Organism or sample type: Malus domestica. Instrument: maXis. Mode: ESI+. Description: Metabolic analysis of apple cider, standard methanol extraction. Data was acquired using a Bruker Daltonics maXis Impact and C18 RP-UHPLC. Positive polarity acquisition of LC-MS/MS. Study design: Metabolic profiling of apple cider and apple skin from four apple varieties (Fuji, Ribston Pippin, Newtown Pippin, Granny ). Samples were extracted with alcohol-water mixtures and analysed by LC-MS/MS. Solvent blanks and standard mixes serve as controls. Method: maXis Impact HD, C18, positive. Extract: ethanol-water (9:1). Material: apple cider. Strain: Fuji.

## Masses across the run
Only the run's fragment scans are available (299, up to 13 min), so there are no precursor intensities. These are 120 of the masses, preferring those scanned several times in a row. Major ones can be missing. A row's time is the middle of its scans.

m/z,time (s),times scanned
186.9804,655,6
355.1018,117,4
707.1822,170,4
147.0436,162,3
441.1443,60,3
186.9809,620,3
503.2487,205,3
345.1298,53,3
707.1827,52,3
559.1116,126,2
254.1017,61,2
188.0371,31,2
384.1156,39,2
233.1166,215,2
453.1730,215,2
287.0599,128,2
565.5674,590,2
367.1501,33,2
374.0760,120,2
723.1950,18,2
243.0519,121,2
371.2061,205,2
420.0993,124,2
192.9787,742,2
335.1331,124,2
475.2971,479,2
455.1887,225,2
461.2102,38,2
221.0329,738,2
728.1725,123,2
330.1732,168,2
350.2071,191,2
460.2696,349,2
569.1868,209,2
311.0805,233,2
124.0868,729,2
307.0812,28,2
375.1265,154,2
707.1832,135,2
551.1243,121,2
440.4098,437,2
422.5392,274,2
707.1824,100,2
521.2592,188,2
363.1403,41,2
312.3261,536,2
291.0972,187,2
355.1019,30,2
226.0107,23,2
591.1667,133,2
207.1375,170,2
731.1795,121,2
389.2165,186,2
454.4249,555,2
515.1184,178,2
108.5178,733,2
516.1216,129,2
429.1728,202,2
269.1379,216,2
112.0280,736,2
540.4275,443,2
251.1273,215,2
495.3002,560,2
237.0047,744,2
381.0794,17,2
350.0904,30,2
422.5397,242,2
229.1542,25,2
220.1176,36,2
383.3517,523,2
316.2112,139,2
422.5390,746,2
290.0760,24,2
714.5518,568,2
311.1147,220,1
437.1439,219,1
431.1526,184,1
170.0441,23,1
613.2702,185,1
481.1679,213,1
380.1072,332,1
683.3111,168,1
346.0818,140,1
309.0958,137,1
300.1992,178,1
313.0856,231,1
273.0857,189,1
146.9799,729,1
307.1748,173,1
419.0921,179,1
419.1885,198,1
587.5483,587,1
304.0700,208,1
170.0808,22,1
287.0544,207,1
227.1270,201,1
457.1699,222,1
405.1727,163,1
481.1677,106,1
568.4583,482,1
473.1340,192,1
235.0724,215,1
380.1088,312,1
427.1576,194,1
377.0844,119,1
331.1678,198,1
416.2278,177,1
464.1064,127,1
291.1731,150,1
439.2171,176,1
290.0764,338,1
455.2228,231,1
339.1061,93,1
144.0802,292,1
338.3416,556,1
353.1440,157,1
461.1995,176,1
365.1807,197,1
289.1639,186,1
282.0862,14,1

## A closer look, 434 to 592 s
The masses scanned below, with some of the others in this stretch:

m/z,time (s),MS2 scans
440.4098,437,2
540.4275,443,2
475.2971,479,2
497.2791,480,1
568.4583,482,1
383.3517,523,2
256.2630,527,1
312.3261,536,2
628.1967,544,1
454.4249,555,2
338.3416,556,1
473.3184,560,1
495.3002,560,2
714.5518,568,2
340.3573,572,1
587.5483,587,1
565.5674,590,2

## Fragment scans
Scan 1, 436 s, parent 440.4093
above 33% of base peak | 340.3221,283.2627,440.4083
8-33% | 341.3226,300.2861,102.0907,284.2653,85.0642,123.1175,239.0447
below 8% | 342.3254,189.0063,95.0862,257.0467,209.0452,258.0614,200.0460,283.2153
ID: Likely formula C27H53NO3 ([M+H]+, ion C27H54NO3+). Confidence 0.93.
Candidates for C27H53NO3 [M+H]+, with the chance of each:
20% CCCCCCCCCCCCCCCC(=O)OCCN1C(C)(C)CC(O)CC1(C)C (in silico)
80% something else

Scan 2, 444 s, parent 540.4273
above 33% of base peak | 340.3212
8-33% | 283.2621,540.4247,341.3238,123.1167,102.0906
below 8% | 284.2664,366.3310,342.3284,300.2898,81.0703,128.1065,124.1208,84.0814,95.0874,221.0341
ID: Likely formula C31H57NO6 ([M+H]+, ion C31H58NO6+). Confidence 0.81.
Candidates for C31H57NO6 [M+H]+, with the chance of each:
23% CCCCCCCCCCCCCCCC(=O)OCCN1C(C)(C)CC(OC(=O)CCC(=O)O)CC1(C)C (in silico)
77% something else

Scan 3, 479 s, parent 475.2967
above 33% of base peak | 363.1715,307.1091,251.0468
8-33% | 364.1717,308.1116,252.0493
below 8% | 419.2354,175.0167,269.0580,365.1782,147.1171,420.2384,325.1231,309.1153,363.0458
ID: Likely formula C28H43O4P ([M+H]+, ion C28H44O4P+). Confidence 0.90.

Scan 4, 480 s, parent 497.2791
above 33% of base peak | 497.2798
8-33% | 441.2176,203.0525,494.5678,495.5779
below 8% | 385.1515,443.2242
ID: Comes out with scan 3, and together they fit one molecule, C28H43O4P, as [M+H]+ there and [M+Na]+ here. Precursor loses C4H8 to 441.2176. [M+Na]+ of C28H43O4P; best candidate, uncertain: bis(2,4-ditert-butylphenyl) hydrogen phosphate, CC(C)(C)c1ccc(OP(=O)(O)Oc2ccc(C(C)(C)C)cc2C(C)(C)C)c(C(C)(C)C)c1. Confidence 0.53. Likely class: Organic phosphoric acids and derivatives. This ion alone may not settle the call.

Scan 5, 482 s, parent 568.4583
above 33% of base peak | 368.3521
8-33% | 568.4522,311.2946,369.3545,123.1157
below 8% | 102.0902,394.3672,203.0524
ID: Likely formula C33H61NO6 ([M+H]+, ion C33H62NO6+). Confidence 0.85.
Candidates for C33H61NO6 [M+H]+, with the chance of each:
21% CCCCCCCCCCCCCCCCCC(=O)OCCN1C(C)(C)CC(OC(=O)CCC(=O)O)CC1(C)C (in silico)
79% something else

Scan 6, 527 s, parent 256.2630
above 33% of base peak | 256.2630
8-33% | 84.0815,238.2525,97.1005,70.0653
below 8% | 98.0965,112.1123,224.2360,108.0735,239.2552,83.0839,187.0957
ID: Likely formula C16H33NO ([M+H]+, ion C16H34NO+). Confidence 0.95.

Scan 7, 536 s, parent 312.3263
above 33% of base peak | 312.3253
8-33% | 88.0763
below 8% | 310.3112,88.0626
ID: The ion is C20H42NO+. Confidence 0.97.
Candidates for C20H41NO [M+H]+, with the chance of each:
11% 4-hexadecylmorpholine, CCCCCCCCCCCCCCCCN1CCOCC1
89% something else

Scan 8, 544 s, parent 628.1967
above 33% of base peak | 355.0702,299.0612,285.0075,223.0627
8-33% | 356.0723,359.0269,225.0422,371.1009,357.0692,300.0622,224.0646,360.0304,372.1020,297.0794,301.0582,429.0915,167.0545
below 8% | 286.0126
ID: Reads as siloxane background ion. Confidence 0.95.

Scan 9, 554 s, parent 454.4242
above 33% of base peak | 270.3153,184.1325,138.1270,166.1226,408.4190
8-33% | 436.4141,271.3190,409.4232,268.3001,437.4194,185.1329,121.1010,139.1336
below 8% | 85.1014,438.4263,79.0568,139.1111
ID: Precursor loses H2O to 436.4141, CH2O2 to 408.4190. [M+H]+ of C28H55NO3; a weak lead is 10-(octadecylamino)-10-oxodecanoic acid, CCCCCCCCCCCCCCCCCCNC(=O)CCCCCCCCC(=O)O or something close to it. Confidence 0.68. Likely class: Fatty Acyls.

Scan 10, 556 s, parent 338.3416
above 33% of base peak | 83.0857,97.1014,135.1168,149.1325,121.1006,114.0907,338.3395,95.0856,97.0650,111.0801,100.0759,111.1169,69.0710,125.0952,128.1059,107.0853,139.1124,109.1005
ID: Likely formula C22H43NO ([M+H]+, ion C22H44NO+). Confidence 0.96. Likely class: Fatty Acyls.

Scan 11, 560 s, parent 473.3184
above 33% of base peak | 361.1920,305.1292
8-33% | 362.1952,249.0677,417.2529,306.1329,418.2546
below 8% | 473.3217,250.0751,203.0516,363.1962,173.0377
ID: Likely formula C29H45O3P ([M+H]+, ion C29H46O3P+). Confidence 0.94. Likely class: Benzene and substituted derivatives.
Candidates for C29H45O3P [M+H]+, with the chance of each:
25% CC(C)(C)c1ccc(OP(C)(=O)Oc2ccc(C(C)(C)C)cc2C(C)(C)C)c(C(C)(C)C)c1
14% bis(2,4-ditert-butylphenyl) methyl phosphite, COP(Oc1ccc(C(C)(C)C)cc1C(C)(C)C)Oc1ccc(C(C)(C)C)cc1C(C)(C)C
11% Cc1cc(C(C)(C)C)c(OP(O)Oc2ccc(C(C)(C)C)cc2C(C)(C)C)c(C(C)(C)C)c1
50% something else

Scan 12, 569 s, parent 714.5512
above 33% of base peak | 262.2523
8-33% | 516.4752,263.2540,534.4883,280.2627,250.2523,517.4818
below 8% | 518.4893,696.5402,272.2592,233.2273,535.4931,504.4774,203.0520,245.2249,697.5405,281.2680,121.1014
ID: Precursor loses C6H12O6 to 534.4883. Tentatively the lipid HexCer 34:2;O3 (C40H75NO9, [M+H]+). Confidence 0.53.

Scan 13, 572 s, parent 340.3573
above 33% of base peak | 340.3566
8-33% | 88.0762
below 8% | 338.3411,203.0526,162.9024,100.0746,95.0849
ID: Likely formula C22H45NO ([M+H]+, ion C22H46NO+). Confidence 0.95.
Candidates for C22H45NO [M+H]+, with the chance of each:
9% 4-octadecylmorpholine, CCCCCCCCCCCCCCCCCCN1CCOCC1
5% Docosanamide, CCCCCCCCCCCCCCCCCCCCCC(N)=O
86% something else

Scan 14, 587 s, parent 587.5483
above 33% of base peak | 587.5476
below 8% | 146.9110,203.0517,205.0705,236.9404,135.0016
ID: The ion is C36H72N2NaO2+. This ion alone may not settle the call.

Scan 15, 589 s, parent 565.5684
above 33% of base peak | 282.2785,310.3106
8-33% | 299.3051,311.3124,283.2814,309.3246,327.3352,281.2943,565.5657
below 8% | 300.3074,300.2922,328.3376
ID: Likely N-[2-(hexadecanoylamino)ethyl]octadecanamide, CCCCCCCCCCCCCCCCCC(=O)NCCNC(=O)CCCCCCCCCCCCCCC or a close isomer (C36H72N2O2, [M+H]+). Confidence 0.73. Likely class: Fatty Acyls.

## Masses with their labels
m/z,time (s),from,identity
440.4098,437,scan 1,probably C27H53NO3 [M+H]+
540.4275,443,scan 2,probably C31H57NO6 [M+H]+
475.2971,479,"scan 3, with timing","probably [M+H]+ of the molecule that gives 497.2791 (C28H43O4P), usually a lab contaminant"
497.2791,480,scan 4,"tentatively bis(2,4-ditert-butylphenyl) hydrogen phosphate, C28H43O4P [M+Na]+, usually a lab contaminant"
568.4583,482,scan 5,probably C33H61NO6 [M+H]+
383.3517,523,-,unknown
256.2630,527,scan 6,probably C16H33NO [M+H]+
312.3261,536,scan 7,C20H42NO+
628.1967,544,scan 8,probably a siloxane background ion
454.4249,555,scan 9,"tentatively 10-(octadecylamino)-10-oxodecanoic acid or an isomer, C28H55NO3 [M+H]+, usually a lab contaminant"
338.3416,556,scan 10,probably C22H43NO [M+H]+
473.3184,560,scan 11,probably C29H45O3P [M+H]+
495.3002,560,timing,probably [M+Na]+ of the molecule that gives 473.3184 (C29H45O3P)
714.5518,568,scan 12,"tentatively HexCer 34:2;O3, C40H75NO9 [M+H]+"
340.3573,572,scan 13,probably C22H45NO [M+H]+
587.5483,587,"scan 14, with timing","probably [M+Na]+ of the molecule that gives 565.5674 (likely N-[2-(hexadecanoylamino)ethyl]octadecanamide or an isomer), usually a lab contaminant"
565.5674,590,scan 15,"likely N-[2-(hexadecanoylamino)ethyl]octadecanamide or an isomer, C36H72N2O2 [M+H]+, usually a lab contaminant"

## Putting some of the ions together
- At 480 s, 2 masses probably come from one molecule, tentatively bis(2,4-ditert-butylphenyl) hydrogen phosphate (C28H43O4P), usually a lab contaminant: 497.2791 [M+Na]+ and 475.2971 [M+H]+.
- At 560 s, 2 masses probably come from one molecule, C29H45O3P: 473.3184 [M+H]+ and 495.3002 [M+Na]+.
- At 590 s, 2 masses probably come from one molecule, likely N-[2-(hexadecanoylamino)ethyl]octadecanamide or an isomer (C36H72N2O2), usually a lab contaminant: 565.5674 [M+H]+ and 587.5483 [M+Na]+.